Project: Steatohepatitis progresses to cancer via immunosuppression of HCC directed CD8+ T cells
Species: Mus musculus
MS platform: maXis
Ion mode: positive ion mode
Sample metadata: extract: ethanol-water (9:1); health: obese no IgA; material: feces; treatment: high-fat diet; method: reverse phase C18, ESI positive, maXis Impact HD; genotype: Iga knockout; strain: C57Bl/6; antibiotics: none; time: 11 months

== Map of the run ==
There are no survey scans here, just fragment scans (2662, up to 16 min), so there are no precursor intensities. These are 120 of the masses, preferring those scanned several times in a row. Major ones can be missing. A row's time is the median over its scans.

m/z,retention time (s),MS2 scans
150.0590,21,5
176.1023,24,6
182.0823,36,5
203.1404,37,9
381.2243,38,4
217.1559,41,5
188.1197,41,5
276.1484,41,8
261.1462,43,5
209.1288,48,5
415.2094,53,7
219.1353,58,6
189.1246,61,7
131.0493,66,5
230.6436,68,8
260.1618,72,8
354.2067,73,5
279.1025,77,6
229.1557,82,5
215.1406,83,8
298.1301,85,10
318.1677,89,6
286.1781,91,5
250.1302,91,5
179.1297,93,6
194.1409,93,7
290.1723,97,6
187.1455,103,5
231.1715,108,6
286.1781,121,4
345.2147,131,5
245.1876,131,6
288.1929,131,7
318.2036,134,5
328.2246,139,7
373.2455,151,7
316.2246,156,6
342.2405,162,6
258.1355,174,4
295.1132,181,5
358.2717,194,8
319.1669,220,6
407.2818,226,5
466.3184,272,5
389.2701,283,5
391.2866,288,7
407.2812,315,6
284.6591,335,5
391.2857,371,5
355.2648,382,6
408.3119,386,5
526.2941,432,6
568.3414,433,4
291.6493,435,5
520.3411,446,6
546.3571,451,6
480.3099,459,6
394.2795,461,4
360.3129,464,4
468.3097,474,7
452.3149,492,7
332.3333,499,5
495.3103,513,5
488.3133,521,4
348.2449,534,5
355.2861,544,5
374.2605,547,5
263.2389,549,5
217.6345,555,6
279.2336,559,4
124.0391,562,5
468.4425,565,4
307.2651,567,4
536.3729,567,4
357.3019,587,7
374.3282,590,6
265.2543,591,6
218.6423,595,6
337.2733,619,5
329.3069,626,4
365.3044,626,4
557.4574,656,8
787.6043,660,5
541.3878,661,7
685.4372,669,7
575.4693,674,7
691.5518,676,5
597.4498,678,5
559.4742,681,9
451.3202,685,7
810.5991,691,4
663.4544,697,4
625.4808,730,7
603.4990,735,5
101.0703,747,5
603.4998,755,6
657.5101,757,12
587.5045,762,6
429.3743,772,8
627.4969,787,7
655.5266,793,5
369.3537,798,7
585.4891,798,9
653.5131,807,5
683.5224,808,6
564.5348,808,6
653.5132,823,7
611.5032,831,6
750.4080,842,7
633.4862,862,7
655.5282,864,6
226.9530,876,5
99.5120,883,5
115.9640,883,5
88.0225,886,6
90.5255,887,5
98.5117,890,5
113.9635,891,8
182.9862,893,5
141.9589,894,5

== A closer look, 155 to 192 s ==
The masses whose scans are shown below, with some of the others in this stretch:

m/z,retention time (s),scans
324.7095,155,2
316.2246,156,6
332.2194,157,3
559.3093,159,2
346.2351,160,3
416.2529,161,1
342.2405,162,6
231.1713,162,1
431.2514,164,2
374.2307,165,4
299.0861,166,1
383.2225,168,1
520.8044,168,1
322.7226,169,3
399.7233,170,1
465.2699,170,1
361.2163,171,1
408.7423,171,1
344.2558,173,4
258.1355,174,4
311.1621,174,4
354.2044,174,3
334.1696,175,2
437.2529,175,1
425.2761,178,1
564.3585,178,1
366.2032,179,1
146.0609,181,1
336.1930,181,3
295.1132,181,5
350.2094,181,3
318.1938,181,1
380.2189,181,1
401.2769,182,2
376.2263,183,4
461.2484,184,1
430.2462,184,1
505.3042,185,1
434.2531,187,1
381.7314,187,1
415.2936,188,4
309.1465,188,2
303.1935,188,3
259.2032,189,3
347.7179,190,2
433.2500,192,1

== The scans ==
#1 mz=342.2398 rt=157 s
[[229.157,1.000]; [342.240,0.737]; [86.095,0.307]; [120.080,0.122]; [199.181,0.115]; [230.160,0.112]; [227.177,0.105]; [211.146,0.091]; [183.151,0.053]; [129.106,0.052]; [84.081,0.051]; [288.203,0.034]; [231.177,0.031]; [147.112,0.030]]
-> Likely formula C17H31N3O4 ([M+H]+, ion C17H32N3O4+). This scan alone may not settle the call. Confidence 0.76.
Annotated peaks:
  342.240 C17H32N3O4+ (precursor)
  229.157 C14H19N3+•
  227.177 C12H23N2O2+
  199.181 C11H23N2O+
  84.081 C5H10N+
Candidates for C17H31N3O4 [M+H]+, with the chance of each:
  Ile-Ile-Pro, CCC(C)C(N)C(=O)NC(C(=O)N1CCCC1C(=O)O)C(C)CC: 13%
  diprotin A, CCC(C)C(N)C(=O)N1CCCC1C(=O)NC(C(=O)O)C(C)CC: 9%
  Leu-Ile-Pro, CCC(C)C(NC(=O)C(N)CC(C)C)C(=O)N1CCCC1C(=O)O: 7%
  Ile-Leu-Pro, CCC(C)C(N)C(=O)NC(CC(C)C)C(=O)N1CCCC1C(=O)O: 5%
  Leu-Leu-Pro, CC(C)CC(N)C(=O)NC(CC(C)C)C(=O)N1CCCC1C(=O)O: 5%
  something else: 61%

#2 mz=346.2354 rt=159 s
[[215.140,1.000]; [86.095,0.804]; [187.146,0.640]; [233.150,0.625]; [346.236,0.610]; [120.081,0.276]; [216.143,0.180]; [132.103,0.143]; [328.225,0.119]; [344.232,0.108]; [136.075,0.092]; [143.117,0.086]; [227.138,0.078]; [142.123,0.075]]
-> [M+H]+ of C16H31N3O5; a weak lead is Ile-Thr-Leu, CCC(C)C(N)C(=O)NC(C(=O)NC(CC(C)C)C(=O)O)C(C)O or something close to it. Confidence 0.50. Class: Polypeptides.
Annotated peaks:
  346.236 C16H32N3O5+ (precursor)
  328.225 C16H30N3O4+ (loss of H2O)
  233.150 C10H21N2O4+
  227.138 C11H19N2O3+
  215.140 C10H19N2O3+
  142.123 C8H16NO+
  136.075 C8H10NO+
  120.081 C8H10N+

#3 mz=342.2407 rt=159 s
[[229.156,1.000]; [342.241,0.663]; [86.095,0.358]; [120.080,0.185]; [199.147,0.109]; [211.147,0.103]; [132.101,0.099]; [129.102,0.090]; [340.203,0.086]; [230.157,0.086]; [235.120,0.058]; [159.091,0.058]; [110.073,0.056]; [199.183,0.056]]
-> Likely formula C17H31N3O4 ([M+H]+, ion C17H32N3O4+). This scan alone may not settle the call. Confidence 0.76.
Annotated peaks:
  342.241 C17H32N3O4+ (precursor)
  229.156 C11H21N2O3+
  199.147 C15H19+
  159.091 C10H11N2+
  129.102 C6H13N2O+
Candidates for C17H31N3O4 [M+H]+, with the chance of each:
  Ile-Ile-Pro, CCC(C)C(N)C(=O)NC(C(=O)N1CCCC1C(=O)O)C(C)CC: 11%
  Ile-Leu-Pro, CCC(C)C(N)C(=O)NC(CC(C)C)C(=O)N1CCCC1C(=O)O: 11%
  Leu-Leu-Pro, CC(C)CC(N)C(=O)NC(CC(C)C)C(=O)N1CCCC1C(=O)O: 9%
  diprotin A, CCC(C)C(N)C(=O)N1CCCC1C(=O)NC(C(=O)O)C(C)CC: 8%
  something else: 61%

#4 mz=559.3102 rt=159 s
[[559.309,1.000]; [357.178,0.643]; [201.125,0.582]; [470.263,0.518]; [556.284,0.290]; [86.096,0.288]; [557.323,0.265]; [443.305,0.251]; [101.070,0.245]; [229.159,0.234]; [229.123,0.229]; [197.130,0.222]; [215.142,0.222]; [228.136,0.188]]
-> Likely formula C24H42N6O9 ([M+H]+, ion C24H43N6O9+). Confidence 0.77.
Annotated peaks:
  559.309 C24H43N6O9+ (precursor)
  470.263 C21H36N5O7+ (loss of C3H7NO2)
  357.178 C15H25N4O6+
  229.159 C16H21O+
  229.123 C15H17O2+
  215.142 C13H17N3+•
  201.125 C12H15N3+•
  101.070 C4H9N2O+
  86.096 C5H12N+

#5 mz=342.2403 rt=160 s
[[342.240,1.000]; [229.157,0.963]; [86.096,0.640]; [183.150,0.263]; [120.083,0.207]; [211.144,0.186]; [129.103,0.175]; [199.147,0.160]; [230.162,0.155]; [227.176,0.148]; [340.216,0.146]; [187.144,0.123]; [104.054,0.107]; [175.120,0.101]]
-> [M+H]+ of C17H31N3O4; probably diprotin A, CCC(C)C(N)C(=O)N1CCCC1C(=O)NC(C(=O)O)C(C)CC or a near isomer. Confidence 0.79.
Annotated peaks:
  342.240 C17H32N3O4+ (precursor)
  229.157 C14H19N3+•
  227.176 C12H23N2O2+
  211.144 C11H19N2O2+
  187.144 C9H19N2O2+
  183.150 C10H19N2O+
  129.103 C6H13N2O+
  86.096 C5H12N+
Candidates for C17H31N3O4 [M+H]+, with the chance of each:
  diprotin A, CCC(C)C(N)C(=O)N1CCCC1C(=O)NC(C(=O)O)C(C)CC: 22%
  Ile-Ile-Pro, CCC(C)C(N)C(=O)NC(C(=O)N1CCCC1C(=O)O)C(C)CC: 7%
  Leu-Pro-Ile, CCC(C)C(NC(=O)C1CCCN1C(=O)C(N)CC(C)C)C(=O)O: 5%
  something else: 66%

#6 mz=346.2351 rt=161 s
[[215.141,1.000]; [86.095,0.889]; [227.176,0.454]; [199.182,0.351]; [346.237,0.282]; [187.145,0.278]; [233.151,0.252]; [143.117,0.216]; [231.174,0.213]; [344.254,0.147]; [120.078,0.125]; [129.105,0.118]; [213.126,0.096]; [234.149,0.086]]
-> [M+H]+ of C16H31N3O5; a weak lead is Ile-Thr-Leu, CCC(C)C(N)C(=O)NC(C(=O)NC(CC(C)C)C(=O)O)C(C)O or something close to it. Confidence 0.50.
Annotated peaks:
  346.237 C16H32N3O5+ (precursor)
  234.149 C14H20NO2+
  233.151 C10H21N2O4+
  231.174 C14H21N3+•
  227.176 C12H23N2O2+
  215.141 C13H17N3+•
  199.182 C11H23N2O+
  187.145 C9H19N2O2+
  143.117 C7H15N2O+

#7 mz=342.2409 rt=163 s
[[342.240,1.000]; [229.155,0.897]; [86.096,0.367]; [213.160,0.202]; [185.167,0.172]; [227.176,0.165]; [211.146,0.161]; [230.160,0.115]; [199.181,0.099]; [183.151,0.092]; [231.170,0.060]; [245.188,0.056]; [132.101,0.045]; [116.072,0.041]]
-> [M+H]+ of C17H31N3O4; a weak lead is diprotin A, CCC(C)C(N)C(=O)N1CCCC1C(=O)NC(C(=O)O)C(C)CC or something close to it. Confidence 0.61. Class: Carboxylic acids and derivatives.
Annotated peaks:
  342.240 C17H32N3O4+ (precursor)
  231.170 C11H23N2O3+
  229.155 C11H21N2O3+
  227.176 C12H23N2O2+
  213.160 C11H21N2O2+
  199.181 C11H23N2O+
  183.151 C10H19N2O+
  132.101 C6H14NO2+
  116.072 C5H10NO2+
  86.096 C5H12N+
Candidates for C17H31N3O4 [M+H]+, with the chance of each:
  diprotin A, CCC(C)C(N)C(=O)N1CCCC1C(=O)NC(C(=O)O)C(C)CC: 16%
  something else: 84%

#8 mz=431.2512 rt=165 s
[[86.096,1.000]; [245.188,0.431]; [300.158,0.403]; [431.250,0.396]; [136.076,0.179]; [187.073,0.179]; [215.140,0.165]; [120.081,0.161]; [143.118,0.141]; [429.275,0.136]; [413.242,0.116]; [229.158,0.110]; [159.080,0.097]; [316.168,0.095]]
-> Likely formula C19H34N4O7 ([M+H]+, ion C19H35N4O7+). Confidence 0.93.
Annotated peaks:
  431.250 C19H35N4O7+ (precursor)
  413.242 C19H33N4O6+ (loss of H2O)
  245.188 C15H23N3+•
  215.140 C10H19N2O3+
  159.080 C11H11O+
  143.118 C7H15N2O+
  136.076 C8H10NO+
  120.081 C8H10N+
  86.096 C5H12N+

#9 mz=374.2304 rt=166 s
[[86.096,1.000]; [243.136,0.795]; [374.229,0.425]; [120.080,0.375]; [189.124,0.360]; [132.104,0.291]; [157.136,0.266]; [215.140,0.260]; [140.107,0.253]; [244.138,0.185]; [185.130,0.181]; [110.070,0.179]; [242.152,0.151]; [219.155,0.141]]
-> Ion formula probably C17H32N3O6+. Confidence 0.59.
Annotated peaks:
  243.136 C14H17N3O+•
  215.140 C10H19N2O3+
  189.124 C8H17N2O3+
  140.107 C8H14NO+
  120.080 C8H10N+
  86.096 C5H12N+

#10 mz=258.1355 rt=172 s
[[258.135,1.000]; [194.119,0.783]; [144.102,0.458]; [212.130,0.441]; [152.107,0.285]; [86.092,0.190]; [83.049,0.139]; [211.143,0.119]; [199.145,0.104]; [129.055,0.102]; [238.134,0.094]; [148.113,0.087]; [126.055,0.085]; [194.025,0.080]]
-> Ion formula probably C12H20NO5+. Confidence 0.78. Class: Carboxylic acids and derivatives.
Annotated peaks:
  258.135 C12H20NO5+ (precursor)
  194.119 C11H16NO2+ (loss of CH2O2 + H2O)
  152.107 C9H14NO+
  144.102 C7H14NO2+
  129.055 C6H9O3+
  126.055 C6H8NO2+
  83.049 C5H7O+

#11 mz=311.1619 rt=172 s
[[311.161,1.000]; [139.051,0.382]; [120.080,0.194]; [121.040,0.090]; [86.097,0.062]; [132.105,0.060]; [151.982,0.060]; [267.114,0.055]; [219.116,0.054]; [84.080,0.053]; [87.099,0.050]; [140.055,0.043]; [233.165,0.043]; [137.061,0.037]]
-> Ion formula probably C15H23N2O5+. This ion alone may not settle the call. Confidence 0.51.
Annotated peaks:
  311.161 C15H23N2O5+ (precursor)
  233.165 C14H21N2O+ (loss of CH2O4)
  139.051 C6H7N2O2+
  137.061 C8H9O2+
  121.040 C6H5N2O+
  120.080 C8H10N+
  86.097 C5H12N+

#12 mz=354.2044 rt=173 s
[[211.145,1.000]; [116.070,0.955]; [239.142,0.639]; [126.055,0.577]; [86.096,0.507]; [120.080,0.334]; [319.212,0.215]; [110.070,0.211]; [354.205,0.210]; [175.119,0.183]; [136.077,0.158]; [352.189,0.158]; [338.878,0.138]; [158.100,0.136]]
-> Likely formula C17H27N3O5 ([M+H]+, ion C17H28N3O5+). Confidence 0.72.
Annotated peaks:
  354.205 C17H28N3O5+ (precursor)
  239.142 C15H17N3+•
  211.145 C11H19N2O2+
  126.055 C6H8NO2+
  120.080 C8H10N+
  116.070 C5H10NO2+
  86.096 C5H12N+

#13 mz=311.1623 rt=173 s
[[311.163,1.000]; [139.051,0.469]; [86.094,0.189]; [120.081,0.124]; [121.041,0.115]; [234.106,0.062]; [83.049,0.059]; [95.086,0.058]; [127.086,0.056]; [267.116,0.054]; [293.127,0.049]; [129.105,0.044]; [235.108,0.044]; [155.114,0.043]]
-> Fragments with one fitting formula: 120.081 C8H10N+, 95.086 C7H11+. Often a marker: 120.081 (phenylalanine immonium); isomers are possible.

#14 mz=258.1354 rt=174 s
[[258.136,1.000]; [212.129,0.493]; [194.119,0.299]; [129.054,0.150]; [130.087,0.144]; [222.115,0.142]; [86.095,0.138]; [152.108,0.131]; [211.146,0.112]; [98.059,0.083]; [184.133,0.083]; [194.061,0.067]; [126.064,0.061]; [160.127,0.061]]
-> Mass differences fit CH2O2 to 212.129, CH2O2 + H2O to 194.119. Fragments with one fitting formula: 152.108 C9H14NO+, 130.087 C6H12NO2+.

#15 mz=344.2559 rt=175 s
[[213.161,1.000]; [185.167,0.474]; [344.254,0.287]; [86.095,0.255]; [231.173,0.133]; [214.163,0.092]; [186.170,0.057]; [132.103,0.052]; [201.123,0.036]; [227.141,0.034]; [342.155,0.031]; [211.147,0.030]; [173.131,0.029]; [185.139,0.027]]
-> The ion is C17H34N3O4+. This scan alone may not settle the call.

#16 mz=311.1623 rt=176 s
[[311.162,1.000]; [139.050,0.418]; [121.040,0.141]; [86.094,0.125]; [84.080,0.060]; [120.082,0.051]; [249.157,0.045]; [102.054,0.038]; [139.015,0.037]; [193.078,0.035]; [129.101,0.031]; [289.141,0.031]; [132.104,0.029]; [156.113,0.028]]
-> Fragments with one fitting formula: 156.113 C7H14N3O+, 102.054 C4H8NO2+, 84.080 C5H10N+.

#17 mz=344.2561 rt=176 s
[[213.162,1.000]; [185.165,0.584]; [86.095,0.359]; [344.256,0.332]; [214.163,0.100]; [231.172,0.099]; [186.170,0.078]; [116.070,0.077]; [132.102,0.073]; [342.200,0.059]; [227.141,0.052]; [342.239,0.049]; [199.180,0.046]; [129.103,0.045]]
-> The ion is C17H34N3O4+.

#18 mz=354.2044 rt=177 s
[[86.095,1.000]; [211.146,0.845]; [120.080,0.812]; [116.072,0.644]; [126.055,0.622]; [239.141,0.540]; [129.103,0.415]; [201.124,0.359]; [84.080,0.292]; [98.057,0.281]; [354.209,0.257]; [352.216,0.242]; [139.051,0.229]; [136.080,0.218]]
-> Ion formula probably C17H28N3O5+. This ion alone may not settle the call.

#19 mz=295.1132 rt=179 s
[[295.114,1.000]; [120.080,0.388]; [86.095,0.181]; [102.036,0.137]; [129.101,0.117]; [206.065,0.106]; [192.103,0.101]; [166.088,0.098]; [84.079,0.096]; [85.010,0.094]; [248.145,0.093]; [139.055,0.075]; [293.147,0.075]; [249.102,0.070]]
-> Not annotated.

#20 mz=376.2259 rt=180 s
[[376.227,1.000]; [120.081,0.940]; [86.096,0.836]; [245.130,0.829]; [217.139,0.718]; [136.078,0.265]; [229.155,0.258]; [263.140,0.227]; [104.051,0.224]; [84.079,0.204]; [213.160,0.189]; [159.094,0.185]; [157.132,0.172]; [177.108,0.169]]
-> Fragments with one fitting formula: 120.081 C8H10N+, 86.096 C5H12N+. Often a marker: 120.081 (phenylalanine immonium), 86.096 (leucine or isoleucine immonium); isomers are possible.

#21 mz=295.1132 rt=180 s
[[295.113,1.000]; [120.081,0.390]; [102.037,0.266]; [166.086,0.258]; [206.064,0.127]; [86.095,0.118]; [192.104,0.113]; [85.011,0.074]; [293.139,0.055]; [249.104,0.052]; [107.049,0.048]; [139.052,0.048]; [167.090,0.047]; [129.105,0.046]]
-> Likely formula C14H18N2O3S ([M+H]+, ion C14H19N2O3S+). This scan alone may not settle the call. Confidence 0.73.
Annotated peaks:
  295.113 C14H19N2O3S+ (precursor)
  206.064 C11H12NOS+ (loss of C3H7NO2)
  166.086 C9H12NO2+
  120.081 C8H10N+
  107.049 C7H7O+
  102.037 C4H8NS+
  85.011 C4H5S+

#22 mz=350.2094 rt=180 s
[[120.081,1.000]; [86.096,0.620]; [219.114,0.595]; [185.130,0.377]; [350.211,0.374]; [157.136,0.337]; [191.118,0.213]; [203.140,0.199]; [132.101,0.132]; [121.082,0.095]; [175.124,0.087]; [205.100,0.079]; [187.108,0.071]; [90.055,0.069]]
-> [M+H]+ of C18H27N3O4; a weak lead is Ala-Leu-Phe, CC(C)CC(NC(=O)C(C)N)C(=O)NC(Cc1ccccc1)C(=O)O or something close to it. Confidence 0.52. Class: Polypeptides.
Annotated peaks:
  350.211 C18H28N3O4+ (precursor)
  219.114 C12H15N2O2+
  203.140 C9H19N2O3+
  191.118 C11H15N2O+
  187.108 C8H15N2O3+
  175.124 C11H15N2+
  120.081 C8H10N+
  90.055 C3H8NO2+
  86.096 C5H12N+
Candidates for C18H27N3O4 [M+H]+, with the chance of each:
  Ala-Leu-Phe, CC(C)CC(NC(=O)C(C)N)C(=O)NC(Cc1ccccc1)C(=O)O: 40%
  Ala-Ile-Phe, CCC(C)C(NC(=O)C(C)N)C(=O)NC(Cc1ccccc1)C(=O)O: 4%
  Ala-Phe-Leu, CC(C)CC(NC(=O)C(Cc1ccccc1)NC(=O)C(C)N)C(=O)O: 3%
  something else: 53%

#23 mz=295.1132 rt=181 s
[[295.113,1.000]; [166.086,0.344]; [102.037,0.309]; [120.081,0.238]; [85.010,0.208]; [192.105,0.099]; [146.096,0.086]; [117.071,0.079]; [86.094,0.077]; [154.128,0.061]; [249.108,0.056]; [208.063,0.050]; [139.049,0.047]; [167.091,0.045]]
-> Likely formula C14H18N2O3S ([M+H]+, ion C14H19N2O3S+). This scan alone may not settle the call. Confidence 0.71.
Annotated peaks:
  295.113 C14H19N2O3S+ (precursor)
  166.086 C9H12NO2+
  146.096 C10H12N+
  120.081 C8H10N+
  117.071 C9H9+
  102.037 C4H8NS+
  85.010 C4H5S+

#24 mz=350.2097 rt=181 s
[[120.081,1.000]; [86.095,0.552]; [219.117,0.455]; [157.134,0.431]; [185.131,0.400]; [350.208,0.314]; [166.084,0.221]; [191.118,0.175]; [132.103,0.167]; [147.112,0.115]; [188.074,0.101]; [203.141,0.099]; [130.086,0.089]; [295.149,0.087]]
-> Likely formula C18H27N3O4 ([M+H]+, ion C18H28N3O4+). Confidence 0.89.
Annotated peaks:
  350.208 C18H28N3O4+ (precursor)
  219.117 C17H15+
  191.118 C11H15N2O+
  157.134 C8H17N2O+
  147.112 C6H15N2O2+
  132.103 C6H14NO2+
  130.086 C6H12NO2+
  120.081 C8H10N+
Candidates for C18H27N3O4 [M+H]+, with the chance of each:
  Leu-Ala-Phe, CC(C)CC(N)C(=O)NC(C)C(=O)NC(Cc1ccccc1)C(=O)O: 7%
  Ala-Leu-Phe, CC(C)CC(NC(=O)C(C)N)C(=O)NC(Cc1ccccc1)C(=O)O: 6%
  Ile-Ala-Phe, CCC(C)C(N)C(=O)NC(C)C(=O)NC(Cc1ccccc1)C(=O)O: 5%
  Ala-Ile-Phe, CCC(C)C(NC(=O)C(C)N)C(=O)NC(Cc1ccccc1)C(=O)O: 4%
  something else: 78%

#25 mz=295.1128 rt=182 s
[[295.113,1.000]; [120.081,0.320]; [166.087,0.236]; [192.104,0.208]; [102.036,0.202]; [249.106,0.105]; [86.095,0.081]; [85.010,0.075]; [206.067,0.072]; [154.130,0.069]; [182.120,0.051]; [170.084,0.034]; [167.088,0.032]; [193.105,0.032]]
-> Likely formula C14H18N2O3S ([M+H]+, ion C14H19N2O3S+). This scan alone may not settle the call. Confidence 0.73.
Annotated peaks:
  295.113 C14H19N2O3S+ (precursor)
  249.106 C13H17N2OS+ (loss of CH2O2)
  170.084 C11H10N2+•
  166.087 C9H12NO2+
  120.081 C8H10N+
  85.010 C4H5S+

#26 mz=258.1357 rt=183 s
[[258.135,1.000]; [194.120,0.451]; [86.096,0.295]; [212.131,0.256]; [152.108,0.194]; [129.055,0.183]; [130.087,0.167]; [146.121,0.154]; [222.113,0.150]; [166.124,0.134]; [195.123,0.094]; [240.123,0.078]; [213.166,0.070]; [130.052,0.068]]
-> Ion formula probably C12H20NO5+. This scan alone may not settle the call.

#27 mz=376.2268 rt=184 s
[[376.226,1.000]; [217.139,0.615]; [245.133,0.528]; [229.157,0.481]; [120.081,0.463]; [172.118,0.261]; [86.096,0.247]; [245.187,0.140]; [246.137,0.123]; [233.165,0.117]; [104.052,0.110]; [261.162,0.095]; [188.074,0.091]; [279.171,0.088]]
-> Ion formula probably C20H30N3O4+. This scan alone may not settle the call. Confidence 0.67.
Annotated peaks:
  376.226 C20H30N3O4+ (precursor)
  279.171 C15H23N2O3+ (loss of C5H7NO)
  245.187 C12H25N2O3+
  245.133 C19H17+
  233.165 C14H21N2O+
  229.157 C14H19N3+•
  120.081 C8H10N+
  86.096 C5H12N+
Candidates for C20H29N3O4 [M+H]+, with the chance of each:
  Ile-Phe-Pro, CCC(C)C(N)C(=O)NC(Cc1ccccc1)C(=O)N1CCCC1C(=O)O: 9%
  Leu-Phe-Pro, CC(C)CC(N)C(=O)NC(Cc1ccccc1)C(=O)N1CCCC1C(=O)O: 9%
  Phe-Leu-Pro, CC(C)CC(NC(=O)C(N)Cc1ccccc1)C(=O)N1CCCC1C(=O)O: 6%
  Phe-Ile-Pro, CCC(C)C(NC(=O)C(N)Cc1ccccc1)C(=O)N1CCCC1C(=O)O: 5%
  Phe-Pro-Ile, CCC(C)C(NC(=O)C1CCCN1C(=O)C(N)Cc1ccccc1)C(=O)O: 5%
  something else: 66%

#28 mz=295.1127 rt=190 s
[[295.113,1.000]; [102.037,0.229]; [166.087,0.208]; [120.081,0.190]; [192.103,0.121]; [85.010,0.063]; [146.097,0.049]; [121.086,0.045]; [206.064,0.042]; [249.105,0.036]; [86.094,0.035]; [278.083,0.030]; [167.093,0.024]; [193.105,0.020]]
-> Likely formula C14H18N2O3S ([M+H]+, ion C14H19N2O3S+). Confidence 0.88. Class: Carboxylic acids and derivatives.
Annotated peaks:
  295.113 C14H19N2O3S+ (precursor)
  249.105 C13H17N2OS+ (loss of CH2O2)
  206.064 C11H12NOS+ (loss of C3H7NO2)
  192.103 C11H14NO2+
  166.087 C9H12NO2+
  146.097 C10H12N+
  120.081 C8H10N+
  102.037 C4H8NS+
Candidates for C14H18N2O3S [M+H]+, with the chance of each:
  CC1NC(C(=O)NC(Cc2ccccc2)C(=O)O)CS1: 20%
  something else: 80%

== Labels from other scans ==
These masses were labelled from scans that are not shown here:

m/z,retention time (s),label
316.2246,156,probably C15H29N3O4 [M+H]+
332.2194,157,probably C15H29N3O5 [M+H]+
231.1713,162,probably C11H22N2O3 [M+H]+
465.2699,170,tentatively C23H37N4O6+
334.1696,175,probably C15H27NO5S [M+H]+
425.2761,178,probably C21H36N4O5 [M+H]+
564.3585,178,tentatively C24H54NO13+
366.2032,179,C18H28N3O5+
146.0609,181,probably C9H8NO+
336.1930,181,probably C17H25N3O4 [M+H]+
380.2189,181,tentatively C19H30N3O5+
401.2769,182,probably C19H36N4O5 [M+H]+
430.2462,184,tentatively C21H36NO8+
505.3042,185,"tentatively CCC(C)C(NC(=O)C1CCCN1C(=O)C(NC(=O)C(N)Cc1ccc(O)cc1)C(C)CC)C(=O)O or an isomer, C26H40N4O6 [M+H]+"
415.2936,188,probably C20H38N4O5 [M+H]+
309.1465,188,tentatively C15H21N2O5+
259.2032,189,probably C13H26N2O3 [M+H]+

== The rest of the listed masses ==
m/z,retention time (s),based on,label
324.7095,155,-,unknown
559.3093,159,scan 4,probably C24H42N6O9 [M+H]+
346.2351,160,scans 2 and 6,"tentatively Ile-Thr-Leu or an isomer, C16H31N3O5 [M+H]+"
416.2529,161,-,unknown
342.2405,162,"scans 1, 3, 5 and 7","likely diprotin A or an isomer, C17H31N3O4 [M+H]+"
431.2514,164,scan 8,probably C19H34N4O7 [M+H]+
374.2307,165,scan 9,tentatively C17H32N3O6+
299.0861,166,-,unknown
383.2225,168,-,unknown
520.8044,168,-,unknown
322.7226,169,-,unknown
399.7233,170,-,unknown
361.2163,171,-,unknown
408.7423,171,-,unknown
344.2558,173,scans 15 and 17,probably C17H34N3O4+
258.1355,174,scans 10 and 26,tentatively C12H20NO5+
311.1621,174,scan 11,tentatively C15H23N2O5+
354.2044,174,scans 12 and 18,probably C17H27N3O5 [M+H]+
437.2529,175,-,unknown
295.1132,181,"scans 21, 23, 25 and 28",probably C14H18N2O3S [M+H]+
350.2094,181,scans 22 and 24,"tentatively Ala-Leu-Phe or an isomer, C18H27N3O4 [M+H]+"
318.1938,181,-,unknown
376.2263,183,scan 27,tentatively C20H30N3O4+
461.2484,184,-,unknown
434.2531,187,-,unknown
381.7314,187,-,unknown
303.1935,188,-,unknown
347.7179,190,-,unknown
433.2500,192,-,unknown